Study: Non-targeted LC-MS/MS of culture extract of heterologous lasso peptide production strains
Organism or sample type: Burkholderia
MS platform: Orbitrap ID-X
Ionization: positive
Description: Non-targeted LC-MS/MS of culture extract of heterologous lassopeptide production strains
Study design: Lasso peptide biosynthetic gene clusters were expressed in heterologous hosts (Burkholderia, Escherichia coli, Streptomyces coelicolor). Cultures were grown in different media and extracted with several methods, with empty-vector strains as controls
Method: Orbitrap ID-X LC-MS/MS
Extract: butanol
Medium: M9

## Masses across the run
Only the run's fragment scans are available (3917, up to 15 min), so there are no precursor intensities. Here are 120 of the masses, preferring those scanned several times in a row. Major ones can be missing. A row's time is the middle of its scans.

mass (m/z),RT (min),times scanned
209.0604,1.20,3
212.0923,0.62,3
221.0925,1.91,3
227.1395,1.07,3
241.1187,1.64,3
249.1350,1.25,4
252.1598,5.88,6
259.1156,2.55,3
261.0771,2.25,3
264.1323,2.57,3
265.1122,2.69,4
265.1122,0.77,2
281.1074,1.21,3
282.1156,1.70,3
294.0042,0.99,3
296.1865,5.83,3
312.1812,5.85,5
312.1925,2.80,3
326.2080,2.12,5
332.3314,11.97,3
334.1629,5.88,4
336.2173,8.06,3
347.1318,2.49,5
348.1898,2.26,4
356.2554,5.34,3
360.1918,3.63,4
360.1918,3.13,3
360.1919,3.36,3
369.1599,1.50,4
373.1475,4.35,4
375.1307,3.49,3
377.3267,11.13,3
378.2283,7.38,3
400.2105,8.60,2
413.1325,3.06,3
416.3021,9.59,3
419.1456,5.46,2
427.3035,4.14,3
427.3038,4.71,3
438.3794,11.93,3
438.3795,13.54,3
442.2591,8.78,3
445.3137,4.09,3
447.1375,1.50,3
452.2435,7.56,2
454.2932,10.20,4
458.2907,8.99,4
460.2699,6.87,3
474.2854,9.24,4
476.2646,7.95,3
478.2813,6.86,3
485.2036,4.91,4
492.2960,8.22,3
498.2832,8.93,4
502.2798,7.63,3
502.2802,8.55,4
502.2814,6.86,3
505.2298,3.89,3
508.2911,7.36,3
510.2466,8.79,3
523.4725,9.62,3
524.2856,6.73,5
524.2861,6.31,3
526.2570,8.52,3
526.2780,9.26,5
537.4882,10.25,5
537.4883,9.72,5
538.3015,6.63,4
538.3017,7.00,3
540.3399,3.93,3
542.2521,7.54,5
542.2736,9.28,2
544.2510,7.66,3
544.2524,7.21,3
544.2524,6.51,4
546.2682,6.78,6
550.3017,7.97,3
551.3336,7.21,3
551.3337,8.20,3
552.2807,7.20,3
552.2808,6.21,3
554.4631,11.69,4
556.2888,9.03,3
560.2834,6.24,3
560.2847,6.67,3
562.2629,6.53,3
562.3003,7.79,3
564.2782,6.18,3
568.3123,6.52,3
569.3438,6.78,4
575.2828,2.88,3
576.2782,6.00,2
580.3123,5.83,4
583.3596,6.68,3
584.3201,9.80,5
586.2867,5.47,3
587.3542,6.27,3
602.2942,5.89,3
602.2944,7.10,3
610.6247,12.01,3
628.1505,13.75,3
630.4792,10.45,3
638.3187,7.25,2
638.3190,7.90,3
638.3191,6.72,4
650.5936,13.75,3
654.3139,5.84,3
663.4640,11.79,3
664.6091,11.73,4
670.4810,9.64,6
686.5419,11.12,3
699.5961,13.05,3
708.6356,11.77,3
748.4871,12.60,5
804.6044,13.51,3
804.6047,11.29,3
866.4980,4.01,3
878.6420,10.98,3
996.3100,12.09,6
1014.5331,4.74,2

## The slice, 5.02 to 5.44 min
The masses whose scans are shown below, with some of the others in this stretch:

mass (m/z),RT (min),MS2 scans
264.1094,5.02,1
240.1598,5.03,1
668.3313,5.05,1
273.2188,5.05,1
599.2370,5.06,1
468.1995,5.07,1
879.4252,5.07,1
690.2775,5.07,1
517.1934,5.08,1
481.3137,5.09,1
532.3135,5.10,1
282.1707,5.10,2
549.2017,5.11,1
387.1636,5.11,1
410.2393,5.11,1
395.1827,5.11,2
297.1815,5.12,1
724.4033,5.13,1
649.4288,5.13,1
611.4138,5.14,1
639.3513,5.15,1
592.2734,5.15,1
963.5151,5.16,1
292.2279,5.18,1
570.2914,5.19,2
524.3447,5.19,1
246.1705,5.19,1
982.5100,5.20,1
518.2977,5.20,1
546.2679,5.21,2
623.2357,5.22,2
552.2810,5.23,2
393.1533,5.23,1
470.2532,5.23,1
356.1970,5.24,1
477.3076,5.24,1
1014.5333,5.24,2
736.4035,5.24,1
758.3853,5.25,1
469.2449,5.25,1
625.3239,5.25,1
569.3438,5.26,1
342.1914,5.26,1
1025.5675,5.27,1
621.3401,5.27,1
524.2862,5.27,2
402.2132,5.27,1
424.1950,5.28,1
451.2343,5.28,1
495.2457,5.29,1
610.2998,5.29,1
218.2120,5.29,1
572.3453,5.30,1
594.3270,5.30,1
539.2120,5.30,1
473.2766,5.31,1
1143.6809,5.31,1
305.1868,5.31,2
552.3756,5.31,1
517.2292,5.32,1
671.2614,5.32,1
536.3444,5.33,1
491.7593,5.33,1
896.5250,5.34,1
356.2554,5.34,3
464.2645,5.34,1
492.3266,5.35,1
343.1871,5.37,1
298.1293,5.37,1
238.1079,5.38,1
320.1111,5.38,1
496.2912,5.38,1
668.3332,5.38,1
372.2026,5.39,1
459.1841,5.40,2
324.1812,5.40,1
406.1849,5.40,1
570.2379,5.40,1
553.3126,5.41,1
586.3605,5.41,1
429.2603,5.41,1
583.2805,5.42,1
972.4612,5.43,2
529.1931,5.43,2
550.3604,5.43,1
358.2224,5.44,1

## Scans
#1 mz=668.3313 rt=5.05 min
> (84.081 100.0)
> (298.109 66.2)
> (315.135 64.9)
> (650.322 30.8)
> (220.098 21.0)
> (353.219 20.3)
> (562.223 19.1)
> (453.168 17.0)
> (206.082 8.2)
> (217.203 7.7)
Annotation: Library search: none. Formula: undetermined. Low-mass fragments fit 84.081 C5H10N+. Often a marker: 84.081 (lysine or pipecolate immonium); isomers are possible.

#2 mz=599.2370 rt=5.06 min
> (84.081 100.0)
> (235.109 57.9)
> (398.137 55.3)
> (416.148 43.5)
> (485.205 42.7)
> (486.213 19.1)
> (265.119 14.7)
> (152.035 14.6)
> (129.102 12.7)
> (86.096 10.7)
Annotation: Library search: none. Formula: undetermined. Low-mass fragments fit 129.102 C6H13N2O+, 86.096 C5H12N+, 84.081 C5H10N+. Often a marker: 84.081 (lysine or pipecolate immonium); isomers are possible.

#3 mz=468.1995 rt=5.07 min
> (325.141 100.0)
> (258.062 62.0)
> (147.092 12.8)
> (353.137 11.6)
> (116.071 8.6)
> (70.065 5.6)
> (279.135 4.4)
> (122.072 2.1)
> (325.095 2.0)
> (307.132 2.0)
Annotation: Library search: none. Candidate ion formulas, none certain: C22H26N7O5+ 0.14; C21H30N3O9+ 0.12. Low-mass fragments fit 147.092 C9H11N2+, 116.071 C5H10NO2+, 70.065 C4H8N+.

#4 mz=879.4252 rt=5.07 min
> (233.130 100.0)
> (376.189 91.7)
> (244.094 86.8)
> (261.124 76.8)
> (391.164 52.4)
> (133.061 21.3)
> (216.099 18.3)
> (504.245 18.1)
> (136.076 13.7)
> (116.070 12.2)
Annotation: C43H59N8O12+; most likely C43H58N8O12 as [M+H]+. No structure assigned.
Annotated peaks:
391.164 = C23H23N2O4+
261.124 = C14H17N2O3+
216.099 = C9H10N7+
136.076 = C8H10NO+
133.061 = C4H9N2O3+
116.070 = C5H10NO2+

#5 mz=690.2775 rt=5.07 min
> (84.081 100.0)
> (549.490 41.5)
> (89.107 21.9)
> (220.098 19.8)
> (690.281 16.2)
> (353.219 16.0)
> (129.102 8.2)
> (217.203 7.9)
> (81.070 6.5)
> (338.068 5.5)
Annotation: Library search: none. Formula: undetermined. Low-mass fragments fit 129.102 C6H13N2O+, 89.107 C4H13N2+, 84.081 C5H10N+, 81.070 C6H9+. Often a marker: 84.081 (lysine or pipecolate immonium); isomers are possible.

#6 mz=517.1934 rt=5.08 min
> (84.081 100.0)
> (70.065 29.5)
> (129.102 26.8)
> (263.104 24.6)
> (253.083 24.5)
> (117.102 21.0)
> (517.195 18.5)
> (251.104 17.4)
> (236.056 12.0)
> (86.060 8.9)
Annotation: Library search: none. Formula: undetermined. Low-mass fragments fit 129.102 C6H13N2O+, 117.102 C5H13N2O+, 86.060 C4H8NO+, 84.081 C5H10N+, 70.065 C4H8N+. Often a marker: 84.081 (lysine or pipecolate immonium), 70.065 (proline immonium); isomers are possible.

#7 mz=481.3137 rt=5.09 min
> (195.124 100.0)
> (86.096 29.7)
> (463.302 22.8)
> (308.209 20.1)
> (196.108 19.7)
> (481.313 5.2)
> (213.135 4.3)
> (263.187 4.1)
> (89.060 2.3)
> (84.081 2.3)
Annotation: Ion formula probably C23H41N6O5+. Another ion of the same compound would help confirm this.
Annotated peaks:
481.313 = C23H41N6O5+ precursor
463.302 = C23H39N6O4+ (H2O lost)
308.209 = C15H26N5O2+ (C8H15NO3 lost)
263.187 = C14H23N4O+
213.135 = C9H17N4O2+
196.108 = C9H14N3O2+
195.124 = C9H15N4O+
86.096 = C5H12N+

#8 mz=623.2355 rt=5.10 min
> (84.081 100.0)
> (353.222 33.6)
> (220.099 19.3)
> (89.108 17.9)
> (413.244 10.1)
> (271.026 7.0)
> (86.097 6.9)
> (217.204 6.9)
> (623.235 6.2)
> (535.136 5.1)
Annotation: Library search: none. Formula: undetermined. Low-mass fragments fit 89.108 C4H13N2+, 86.097 C5H12N+, 84.081 C5H10N+. Often a marker: 84.081 (lysine or pipecolate immonium); isomers are possible.

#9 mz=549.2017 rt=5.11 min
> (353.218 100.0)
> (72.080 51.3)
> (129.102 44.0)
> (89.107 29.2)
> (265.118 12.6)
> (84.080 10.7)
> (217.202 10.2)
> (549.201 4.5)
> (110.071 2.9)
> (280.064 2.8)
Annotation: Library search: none. Formula: undetermined. Low-mass fragments fit 89.107 C4H13N2+, 84.080 C5H10N+, 72.080 C4H10N+.

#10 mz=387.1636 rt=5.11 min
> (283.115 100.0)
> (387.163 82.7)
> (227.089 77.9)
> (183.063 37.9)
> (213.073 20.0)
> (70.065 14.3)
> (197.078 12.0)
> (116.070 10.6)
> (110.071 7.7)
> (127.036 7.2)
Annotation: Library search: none. Candidate ion formulas, none certain: C14H23N6O7+ 0.08. Low-mass fragments fit 116.070 C5H10NO2+, 110.071 C5H8N3+, 70.065 C4H8N+.

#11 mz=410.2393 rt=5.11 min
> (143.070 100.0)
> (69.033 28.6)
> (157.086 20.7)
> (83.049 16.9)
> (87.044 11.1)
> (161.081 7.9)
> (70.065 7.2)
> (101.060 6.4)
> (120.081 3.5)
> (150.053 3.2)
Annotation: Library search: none. Candidate ion formulas, none certain: C18H36NO9+ 0.88. If C18H36NO9+: fragment formulas: 161.081 C7H13O4+, 157.086 C8H13O3+, 143.070 C7H11O3+, 101.060 C5H9O2+, 87.044 C4H7O2+, 83.049 C5H7O+, 69.033 C4H5O+.

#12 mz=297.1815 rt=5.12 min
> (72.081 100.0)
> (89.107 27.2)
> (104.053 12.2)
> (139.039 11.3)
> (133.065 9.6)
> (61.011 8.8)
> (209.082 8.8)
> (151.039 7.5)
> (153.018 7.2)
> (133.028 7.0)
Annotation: C15H25N2O4+; most likely C15H24N2O4 as [M+H]+. No structure assigned.
Annotated peaks:
209.082 = C11H13O4+ (C4H12N2 lost)
153.018 = C7H5O4+ (C8H20N2 lost)
151.039 = C8H7O3+ (C7H18N2O lost)
139.039 = C7H7O3+ (C8H18N2O lost)
133.065 = C9H9O+ (C6H16N2O3 lost)
133.028 = C8H5O2+
89.107 = C4H13N2+
72.081 = C4H10N+

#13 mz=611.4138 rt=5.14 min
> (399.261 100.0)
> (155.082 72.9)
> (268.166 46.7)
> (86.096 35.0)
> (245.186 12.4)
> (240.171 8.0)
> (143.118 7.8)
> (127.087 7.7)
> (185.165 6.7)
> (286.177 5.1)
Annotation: C30H55N6O7+; most likely C30H54N6O7 as [M+H]+. No structure assigned. Class: Polypeptides. A better scan would help confirm this.
Annotated peaks:
399.261 = C19H35N4O5+
286.177 = C13H24N3O4+
268.166 = C13H22N3O3+
245.186 = C12H25N2O3+
240.171 = C12H22N3O2+
185.165 = C10H21N2O+
155.082 = C7H11N2O2+
143.118 = C7H15N2O+
127.087 = C6H11N2O+
86.096 = C5H12N+

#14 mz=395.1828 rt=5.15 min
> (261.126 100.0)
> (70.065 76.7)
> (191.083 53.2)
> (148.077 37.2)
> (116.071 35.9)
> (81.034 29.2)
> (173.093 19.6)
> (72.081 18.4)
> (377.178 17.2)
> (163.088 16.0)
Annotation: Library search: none. Formula: undetermined. Low-mass fragments fit 116.071 C5H10NO2+, 81.034 C5H5O+, 72.081 C4H10N+, 70.065 C4H8N+. Often a marker: 70.065 (proline immonium); isomers are possible.

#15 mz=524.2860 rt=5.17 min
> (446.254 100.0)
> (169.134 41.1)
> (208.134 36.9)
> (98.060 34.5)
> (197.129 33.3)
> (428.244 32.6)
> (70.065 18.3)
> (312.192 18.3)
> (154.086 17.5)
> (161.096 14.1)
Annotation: C27H42NO9+; most likely C27H41NO9 as [M+H]+. No structure assigned.
Annotated peaks:
446.254 = C25H36NO6+ (C2H6O3 lost)
428.244 = C25H34NO5+
312.192 = C17H28O5+•
208.134 = C12H18NO2+
161.096 = C11H13O+
154.086 = C8H12NO2+
98.060 = C5H8NO+
70.065 = C4H8N+

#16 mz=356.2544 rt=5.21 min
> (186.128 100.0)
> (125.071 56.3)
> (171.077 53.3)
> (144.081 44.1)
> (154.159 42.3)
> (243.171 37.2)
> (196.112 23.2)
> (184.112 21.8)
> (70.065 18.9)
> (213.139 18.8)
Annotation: C18H34N3O4+; most likely C18H33N3O4 as [M+H]+. No structure assigned. Class: Carboxylic acids and derivatives. A better scan would help confirm this.
Annotated peaks:
243.171 = C12H23N2O3+ (C6H11NO lost)
186.128 = C13H16N+
184.112 = C13H14N+
171.077 = C7H11N2O3+ (C11H23NO lost)
154.159 = C10H20N+
144.081 = C10H10N+
125.071 = C6H9N2O+
70.065 = C4H8N+

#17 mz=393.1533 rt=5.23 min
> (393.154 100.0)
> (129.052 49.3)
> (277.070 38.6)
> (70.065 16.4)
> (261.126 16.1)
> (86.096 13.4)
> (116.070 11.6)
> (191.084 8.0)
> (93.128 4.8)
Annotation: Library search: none. Formula: undetermined. Low-mass fragments fit 116.070 C5H10NO2+, 86.096 C5H12N+, 70.065 C4H8N+. Often a marker: 86.096 (leucine or isoleucine immonium), 70.065 (proline immonium); isomers are possible.

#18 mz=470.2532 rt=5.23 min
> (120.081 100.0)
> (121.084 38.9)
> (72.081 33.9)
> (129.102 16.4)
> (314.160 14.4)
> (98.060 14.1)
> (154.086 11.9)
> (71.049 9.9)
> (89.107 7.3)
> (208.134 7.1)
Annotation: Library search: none. Formula: undetermined. Low-mass fragments fit 154.086 C8H12NO2+, 129.102 C6H13N2O+, 120.081 C8H10N+, 98.060 C5H8NO+, 89.107 C4H13N2+, 72.081 C4H10N+, 71.049 C4H7O+. Often a marker: 120.081 (phenylalanine immonium); isomers are possible.

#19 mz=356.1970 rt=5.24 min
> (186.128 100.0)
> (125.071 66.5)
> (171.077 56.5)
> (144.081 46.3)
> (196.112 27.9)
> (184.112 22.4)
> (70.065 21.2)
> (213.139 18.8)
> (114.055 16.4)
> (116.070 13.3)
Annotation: Ion formula probably C20H26N3O3+.
Annotated peaks:
213.139 = C14H17N2+ (C6H9NO3 lost)
196.112 = C14H14N+ (C6H12N2O3 lost)
186.128 = C13H16N+ (C7H10N2O3 lost)
184.112 = C13H14N+ (C7H12N2O3 lost)
171.077 = C7H11N2O3+ (C13H15N lost)
144.081 = C10H10N+
125.071 = C6H9N2O+
116.070 = C5H10NO2+
114.055 = C5H8NO2+
70.065 = C4H8N+

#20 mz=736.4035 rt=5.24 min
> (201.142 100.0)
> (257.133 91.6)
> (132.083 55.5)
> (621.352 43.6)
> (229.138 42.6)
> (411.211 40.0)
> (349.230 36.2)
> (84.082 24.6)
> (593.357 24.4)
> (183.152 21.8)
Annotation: Ion formula probably C36H55N7NaO8+. Another ion of the same compound would help confirm this.
Annotated peaks:
229.138 = C6H18N6NaO2+

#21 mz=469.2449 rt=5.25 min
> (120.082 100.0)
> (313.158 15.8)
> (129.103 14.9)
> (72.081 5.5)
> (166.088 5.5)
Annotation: Ion formula probably C25H33N4O5+. Another ion of the same compound would help confirm this.
Annotated peaks:
313.158 = C23H21O+
129.103 = C6H13N2O+
120.082 = C8H10N+
72.081 = C4H10N+

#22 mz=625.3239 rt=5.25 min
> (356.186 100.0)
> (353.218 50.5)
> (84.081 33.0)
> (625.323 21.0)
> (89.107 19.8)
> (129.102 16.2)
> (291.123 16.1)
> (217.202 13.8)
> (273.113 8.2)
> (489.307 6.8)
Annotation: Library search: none. Formula: undetermined. Low-mass fragments fit 129.102 C6H13N2O+, 89.107 C4H13N2+, 84.081 C5H10N+. Often a marker: 84.081 (lysine or pipecolate immonium); isomers are possible.

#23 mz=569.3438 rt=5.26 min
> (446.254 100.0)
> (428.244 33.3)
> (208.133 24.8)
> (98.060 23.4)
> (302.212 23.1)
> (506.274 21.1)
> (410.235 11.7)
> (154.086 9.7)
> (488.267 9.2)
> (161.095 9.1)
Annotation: Ion formula probably C29H49N2O9+.

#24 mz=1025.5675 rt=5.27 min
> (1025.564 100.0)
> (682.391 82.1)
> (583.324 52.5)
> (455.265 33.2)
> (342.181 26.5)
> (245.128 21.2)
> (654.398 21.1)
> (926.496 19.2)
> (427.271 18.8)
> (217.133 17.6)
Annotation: Ion formula probably C50H77N10O13+.
Annotated peaks:
1025.564 = C50H77N10O13+ precursor
926.496 = C45H68N9O12+ (C5H9NO lost)
342.181 = C19H24N3O3+
245.128 = C14H17N2O2+
217.133 = C13H17N2O+

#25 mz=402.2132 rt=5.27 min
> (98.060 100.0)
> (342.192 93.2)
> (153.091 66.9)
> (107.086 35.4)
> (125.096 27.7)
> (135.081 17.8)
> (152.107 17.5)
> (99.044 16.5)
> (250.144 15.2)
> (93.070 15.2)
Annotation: C19H32NO8+; most likely C19H31NO8 as [M+H]+. No structure assigned.
Annotated peaks:
342.192 = C17H28NO6+ (C2H4O2 lost)
250.144 = C14H20NO3+ (C5H12O5 lost)
153.091 = C9H13O2+
152.107 = C9H14NO+
135.081 = C9H11O+
125.096 = C8H13O+
107.086 = C8H11+
99.044 = C5H7O2+
98.060 = C5H8NO+
93.070 = C7H9+

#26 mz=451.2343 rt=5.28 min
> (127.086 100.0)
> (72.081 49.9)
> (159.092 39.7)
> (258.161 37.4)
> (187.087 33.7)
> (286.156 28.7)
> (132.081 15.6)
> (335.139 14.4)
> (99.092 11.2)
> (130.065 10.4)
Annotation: [M+H]+ of C25H30N4O4; a weak lead is CC(C)C(N)C(=O)NC(Cc1c[nH]c2ccccc12)C(=O)NC(Cc1ccccc1)C(=O)O or something close to it. Class: Polypeptides.
Annotated peaks:
335.139 = C20H19N2O3+ (C5H12N2O lost)
258.161 = C15H20N3O+ (C10H11NO3 lost)
187.087 = C11H11N2O+
159.092 = C10H11N2+
132.081 = C9H10N+
130.065 = C9H8N+
127.086 = C6H11N2O+
99.092 = C5H11N2+
72.081 = C4H10N+

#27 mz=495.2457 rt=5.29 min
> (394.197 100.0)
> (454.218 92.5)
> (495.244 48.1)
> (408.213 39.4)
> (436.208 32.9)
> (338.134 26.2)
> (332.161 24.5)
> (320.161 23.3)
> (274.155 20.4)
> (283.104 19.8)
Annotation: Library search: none. Candidate ion formulas, none certain: C23H35N4O8+ 0.11.

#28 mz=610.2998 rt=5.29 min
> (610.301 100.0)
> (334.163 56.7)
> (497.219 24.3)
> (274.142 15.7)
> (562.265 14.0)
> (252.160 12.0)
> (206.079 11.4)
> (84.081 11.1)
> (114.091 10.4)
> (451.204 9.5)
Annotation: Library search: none. Formula: undetermined. Low-mass fragments fit 114.091 C6H12NO+, 84.081 C5H10N+. Often a marker: 84.081 (lysine or pipecolate immonium); isomers are possible.

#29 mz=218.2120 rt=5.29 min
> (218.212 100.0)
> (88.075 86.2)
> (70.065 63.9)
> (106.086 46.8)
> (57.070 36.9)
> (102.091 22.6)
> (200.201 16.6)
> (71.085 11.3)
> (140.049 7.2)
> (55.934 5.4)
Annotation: Tentatively 2-[2-hydroxyethyl(octyl)amino]ethanol, CCCCCCCCN(CCO)CCO (C12H27NO2, [M+H]+). Class: Organonitrogen compounds.
Chance of each structure:
2-[2-hydroxyethyl(octyl)amino]ethanol, CCCCCCCCN(CCO)CCO as [M+H]+ (0.59)
Dodecanoic acid, CCCCCCCCCCCC(=O)O as [M+NH4]+ (0.07)
something else (0.34)
Annotated peaks:
218.212 = C12H28NO2+ precursor
200.201 = C12H26NO+ (H2O lost)
106.086 = C4H12NO2+ (C8H16 lost)
102.091 = C5H12NO+ (C7H16O lost)
88.075 = C4H10NO+ (C8H18O lost)
71.085 = C5H11+ (C7H17NO2 lost)
70.065 = C4H8N+
57.070 = C4H9+ (C8H19NO2 lost)

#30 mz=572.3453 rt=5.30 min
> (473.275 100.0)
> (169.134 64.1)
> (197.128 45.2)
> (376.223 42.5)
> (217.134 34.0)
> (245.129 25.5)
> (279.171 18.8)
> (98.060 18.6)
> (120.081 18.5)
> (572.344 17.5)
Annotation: [M+H]+ of C30H45N5O6; a weak lead is CC(C)CC(NC(=O)C(Cc1ccccc1)NC(=O)C1CCCN1C(=O)C1CCCN1C(=O)C(N)C(C)C)C(=O)O or something close to it. Class: Polypeptides.
Annotated peaks:
572.344 = C30H46N5O6+ precursor
473.275 = C25H37N4O5+ (C5H9NO lost)
376.223 = C20H30N3O4+ (C10H16N2O2 lost)
279.171 = C15H23N2O3+
245.129 = C14H17N2O2+
217.134 = C13H17N2O+
197.128 = C10H17N2O2+
169.134 = C9H17N2O+
120.081 = C8H10N+
98.060 = C5H8NO+

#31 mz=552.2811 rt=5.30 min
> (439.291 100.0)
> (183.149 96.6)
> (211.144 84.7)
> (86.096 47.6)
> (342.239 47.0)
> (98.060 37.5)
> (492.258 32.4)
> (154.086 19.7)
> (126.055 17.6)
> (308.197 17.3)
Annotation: C28H42NO10+; most likely C28H41NO10 as [M+H]+. No structure assigned.

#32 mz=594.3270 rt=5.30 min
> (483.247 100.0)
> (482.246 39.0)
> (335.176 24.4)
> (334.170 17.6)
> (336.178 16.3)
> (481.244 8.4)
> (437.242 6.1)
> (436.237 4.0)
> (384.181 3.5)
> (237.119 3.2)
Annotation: Appears at about the same time as scan 30, and together they fit one molecule, C30H45N5O6, as [M+H]+ there and [M+Na]+ here. [M+Na]+ of C30H45N5O6; a weak lead is CC(C)CC(NC(=O)C(Cc1ccccc1)NC(=O)C1CCCN1C(=O)C1CCCN1C(=O)C(N)C(C)C)C(=O)O or something close to it. Class: Polypeptides. A better scan would help confirm this.
Chance of each structure for C30H45N5O6 [M+Na]+:
CC(C)CC(NC(=O)C(Cc1ccccc1)NC(=O)C1CCCN1C(=O)C1CCCN1C(=O)C(N)C(C)C)C(=O)O (0.33)
CCC(C)C(NC(=O)C(Cc1ccccc1)NC(=O)C1CCCN1C(=O)C1CCCN1C(=O)C(N)C(C)C)C(=O)O (in silico) (0.06)
something else (0.61)
Annotated peaks:
335.176 = C21H23N2O2+
334.170 = C10H25N5NaO6+

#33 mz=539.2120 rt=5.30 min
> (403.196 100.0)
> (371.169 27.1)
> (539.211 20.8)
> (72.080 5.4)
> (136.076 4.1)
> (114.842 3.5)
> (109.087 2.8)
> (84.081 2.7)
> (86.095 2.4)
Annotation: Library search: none. Candidate ion formulas, none certain: C20H36N4O11P+ 0.16. Low-mass fragments fit 72.080 C4H10N+.

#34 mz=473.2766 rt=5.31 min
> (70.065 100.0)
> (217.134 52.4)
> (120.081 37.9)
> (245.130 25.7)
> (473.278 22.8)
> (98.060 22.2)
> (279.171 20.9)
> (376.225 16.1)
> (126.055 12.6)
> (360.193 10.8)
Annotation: C25H37N4O5+; most likely C25H36N4O5 as [M+H]+. No structure assigned. Class: Polypeptides.
Chance of each structure for C25H36N4O5 [M+H]+:
CC(C)CC(NC(=O)C(Cc1ccccc1)NC(=O)C1CCCN1C(=O)C1CCCN1)C(=O)O (in silico) (0.16)
CCC(C)C(NC(=O)C(Cc1ccccc1)NC(=O)C1CCCN1C(=O)C1CCCN1)C(=O)O (in silico) (0.07)
something else (0.77)
Annotated peaks:
473.278 = C25H37N4O5+ precursor
279.171 = C15H23N2O3+ (C10H14N2O2 lost)
217.134 = C13H17N2O+
126.055 = C6H8NO2+
120.081 = C8H10N+
98.060 = C5H8NO+
70.065 = C4H8N+

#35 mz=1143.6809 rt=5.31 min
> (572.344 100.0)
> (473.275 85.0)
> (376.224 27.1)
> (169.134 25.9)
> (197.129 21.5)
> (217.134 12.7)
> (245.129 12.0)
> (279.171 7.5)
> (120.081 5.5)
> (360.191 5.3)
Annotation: Comes out with scan 30, and together they fit one molecule, C30H45N5O6, as [M+H]+ there and [2M+H]+ here. That would make the ion C60H91N10O12+.
Annotated peaks:
279.171 = C15H23N2O3+
245.129 = C14H17N2O2+
217.134 = C13H17N2O+
197.129 = C10H17N2O2+
169.134 = C9H17N2O+
120.081 = C8H10N+

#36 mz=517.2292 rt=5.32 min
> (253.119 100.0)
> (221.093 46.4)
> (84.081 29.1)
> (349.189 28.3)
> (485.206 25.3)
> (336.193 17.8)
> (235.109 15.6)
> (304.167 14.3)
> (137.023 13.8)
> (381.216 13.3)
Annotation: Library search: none. Formula: undetermined. Low-mass fragments fit 84.081 C5H10N+. Often a marker: 84.081 (lysine or pipecolate immonium); isomers are possible.

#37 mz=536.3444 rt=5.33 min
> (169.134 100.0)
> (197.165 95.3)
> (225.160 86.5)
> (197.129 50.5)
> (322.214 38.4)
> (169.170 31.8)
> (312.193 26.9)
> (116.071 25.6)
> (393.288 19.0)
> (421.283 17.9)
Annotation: C27H46N5O6+; most likely C27H45N5O6 as [M+H]+. No structure assigned.
Annotated peaks:
225.160 = C12H21N2O2+
197.165 = C11H21N2O+
197.129 = C10H17N2O2+
169.170 = C10H21N2+
169.134 = C9H17N2O+
116.071 = C5H10NO2+

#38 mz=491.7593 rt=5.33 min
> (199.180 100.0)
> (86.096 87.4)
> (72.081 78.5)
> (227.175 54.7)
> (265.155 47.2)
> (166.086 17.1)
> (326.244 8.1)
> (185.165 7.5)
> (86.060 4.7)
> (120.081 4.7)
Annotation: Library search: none. Formula: undetermined. Low-mass fragments fit 86.096 C5H12N+, 72.081 C4H10N+. Often a marker: 86.096 (leucine or isoleucine immonium); isomers are possible.

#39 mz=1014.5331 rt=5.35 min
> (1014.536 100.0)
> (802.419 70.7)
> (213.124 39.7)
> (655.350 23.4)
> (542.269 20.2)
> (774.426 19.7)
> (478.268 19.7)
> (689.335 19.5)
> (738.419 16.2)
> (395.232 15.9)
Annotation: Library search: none. Formula: undetermined.

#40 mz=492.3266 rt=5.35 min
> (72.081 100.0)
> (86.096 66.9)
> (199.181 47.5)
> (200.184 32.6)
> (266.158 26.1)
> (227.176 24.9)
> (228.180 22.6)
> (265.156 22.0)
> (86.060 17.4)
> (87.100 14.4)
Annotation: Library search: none. Candidate ion formulas, none certain: C27H46N3O3S+ 0.27. Low-mass fragments fit 86.096 C5H12N+, 86.060 C4H8NO+, 72.081 C4H10N+. Often a marker: 86.096 (leucine or isoleucine immonium); isomers are possible.

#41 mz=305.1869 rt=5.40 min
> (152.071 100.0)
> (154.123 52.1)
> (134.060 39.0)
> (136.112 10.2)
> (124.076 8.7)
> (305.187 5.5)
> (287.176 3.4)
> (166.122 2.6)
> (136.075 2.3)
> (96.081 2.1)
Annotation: C17H25N2O3+; most likely C17H24N2O3 as [M+H]+. No structure assigned. Class: Pyridines and derivatives.
Annotated peaks:
305.187 = C17H25N2O3+ precursor
154.123 = C9H16NO+ (C8H9NO2 lost)
152.071 = C8H10NO2+ (C9H15NO lost)
136.112 = C9H14N+ (C8H11NO3 lost)
134.060 = C8H8NO+ (C9H17NO2 lost)
124.076 = C7H10NO+ (C10H15NO2 lost)

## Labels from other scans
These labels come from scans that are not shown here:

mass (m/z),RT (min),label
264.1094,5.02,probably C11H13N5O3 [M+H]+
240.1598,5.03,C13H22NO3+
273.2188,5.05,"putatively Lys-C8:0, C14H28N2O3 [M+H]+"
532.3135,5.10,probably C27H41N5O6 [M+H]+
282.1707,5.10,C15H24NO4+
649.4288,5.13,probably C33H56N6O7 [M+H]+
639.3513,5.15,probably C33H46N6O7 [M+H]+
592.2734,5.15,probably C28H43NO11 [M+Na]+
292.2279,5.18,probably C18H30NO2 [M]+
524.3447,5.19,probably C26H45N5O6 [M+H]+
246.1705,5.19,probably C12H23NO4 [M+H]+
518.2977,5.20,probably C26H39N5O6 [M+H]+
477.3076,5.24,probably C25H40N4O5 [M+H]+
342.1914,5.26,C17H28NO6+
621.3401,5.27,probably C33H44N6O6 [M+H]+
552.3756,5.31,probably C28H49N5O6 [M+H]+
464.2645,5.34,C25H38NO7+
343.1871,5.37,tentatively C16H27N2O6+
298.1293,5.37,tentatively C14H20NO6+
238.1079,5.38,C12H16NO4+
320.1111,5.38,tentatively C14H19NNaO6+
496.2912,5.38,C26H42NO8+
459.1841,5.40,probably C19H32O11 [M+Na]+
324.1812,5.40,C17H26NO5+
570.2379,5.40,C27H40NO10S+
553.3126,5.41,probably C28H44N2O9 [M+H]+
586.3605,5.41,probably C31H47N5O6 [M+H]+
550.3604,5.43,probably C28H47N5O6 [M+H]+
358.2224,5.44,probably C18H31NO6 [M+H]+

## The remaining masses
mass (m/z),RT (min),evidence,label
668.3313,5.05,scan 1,not assigned
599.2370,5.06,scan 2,not assigned
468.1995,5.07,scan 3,not assigned
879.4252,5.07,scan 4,probably C43H58N8O12 [M+H]+
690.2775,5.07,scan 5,not assigned
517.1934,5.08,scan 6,not assigned
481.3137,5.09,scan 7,tentatively C23H41N6O5+
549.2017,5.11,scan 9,not assigned
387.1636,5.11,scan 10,not assigned
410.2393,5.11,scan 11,not assigned
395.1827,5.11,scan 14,not assigned
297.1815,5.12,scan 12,probably C15H24N2O4 [M+H]+
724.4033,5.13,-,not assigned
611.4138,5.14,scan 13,probably C30H54N6O7 [M+H]+
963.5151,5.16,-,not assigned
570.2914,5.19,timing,probably [M+H]+ of the molecule that gives 592.2734 (C28H43NO11)
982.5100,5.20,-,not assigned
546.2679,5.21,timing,probably [M+Na]+ of the molecule that gives 524.2862 (C27H41NO9)
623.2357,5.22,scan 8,not assigned
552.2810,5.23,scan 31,probably C28H41NO10 [M+H]+
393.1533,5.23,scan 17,not assigned
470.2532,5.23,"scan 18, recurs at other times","not assigned (perhaps background, or a peak's tail)"
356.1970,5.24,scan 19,tentatively C20H26N3O3+
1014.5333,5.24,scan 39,not assigned
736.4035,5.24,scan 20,tentatively C36H55N7NaO8+
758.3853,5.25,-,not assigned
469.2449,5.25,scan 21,tentatively C25H33N4O5+
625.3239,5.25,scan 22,not assigned
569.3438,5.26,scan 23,tentatively C29H49N2O9+
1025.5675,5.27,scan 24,tentatively C50H77N10O13+
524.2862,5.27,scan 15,probably C27H41NO9 [M+H]+
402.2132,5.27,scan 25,probably C19H31NO8 [M+H]+
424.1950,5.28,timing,probably [M+Na]+ of the molecule that gives 402.2132 (C19H31NO8)
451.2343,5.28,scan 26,"tentatively CC(C)C(N)C(=O)NC(Cc1c[nH]c2ccccc12)C(=O)NC(Cc1ccccc1)C(=O)O or an isomer, C25H30N4O4 [M+H]+"
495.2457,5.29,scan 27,not assigned
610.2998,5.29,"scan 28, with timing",probably [M+K]+ of the molecule that gives 572.3453 (C30H45N5O6)
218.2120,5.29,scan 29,"tentatively 2-[2-hydroxyethyl(octyl)amino]ethanol, C12H27NO2 [M+H]+, usually a lab contaminant"
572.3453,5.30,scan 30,"tentatively CC(C)CC(NC(=O)C(Cc1ccccc1)NC(=O)C1CCCN1C(=O)C1CCCN1C(=O)C(N)C(C)C)C(=O)O or an isomer, C30H45N5O6 [M+H]+"
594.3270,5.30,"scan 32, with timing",probably [M+Na]+ of the molecule that gives 572.3453 (C30H45N5O6)
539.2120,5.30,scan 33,not assigned
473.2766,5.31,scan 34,probably C25H36N4O5 [M+H]+
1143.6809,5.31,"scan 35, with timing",probably [2M+H]+ of the molecule that gives 572.3453 (C30H45N5O6)
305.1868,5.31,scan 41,probably C17H24N2O3 [M+H]+
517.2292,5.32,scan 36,not assigned
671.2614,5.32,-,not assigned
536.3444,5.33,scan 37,probably C27H45N5O6 [M+H]+
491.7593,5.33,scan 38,not assigned
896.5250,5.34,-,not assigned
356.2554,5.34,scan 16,probably C18H33N3O4 [M+H]+
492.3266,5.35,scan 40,not assigned
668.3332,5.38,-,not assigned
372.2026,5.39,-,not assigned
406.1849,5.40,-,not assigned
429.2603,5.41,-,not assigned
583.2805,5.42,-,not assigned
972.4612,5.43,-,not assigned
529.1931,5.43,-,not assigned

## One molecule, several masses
- At 5.15 min, 2 masses probably come from one molecule, C28H43NO11: 592.2734 [M+Na]+ and 570.2914 [M+H]+.
- At 5.27 min, 2 masses probably come from one molecule, C27H41NO9: 524.2862 [M+H]+ and 546.2679 [M+Na]+.
- At 5.27 min, 2 masses probably come from one molecule, C19H31NO8: 402.2132 [M+H]+ and 424.1950 [M+Na]+.
- At 5.30 min, 4 masses probably come from one molecule, tentatively CC(C)CC(NC(=O)C(Cc1ccccc1)NC(=O)C1CCCN1C(=O)C1CCCN1C(=O)C(N)C(C)C)C(=O)O or an isomer (C30H45N5O6): 572.3453 [M+H]+, 594.3270 [M+Na]+, 610.2998 [M+K]+ and 1143.6809 [2M+H]+.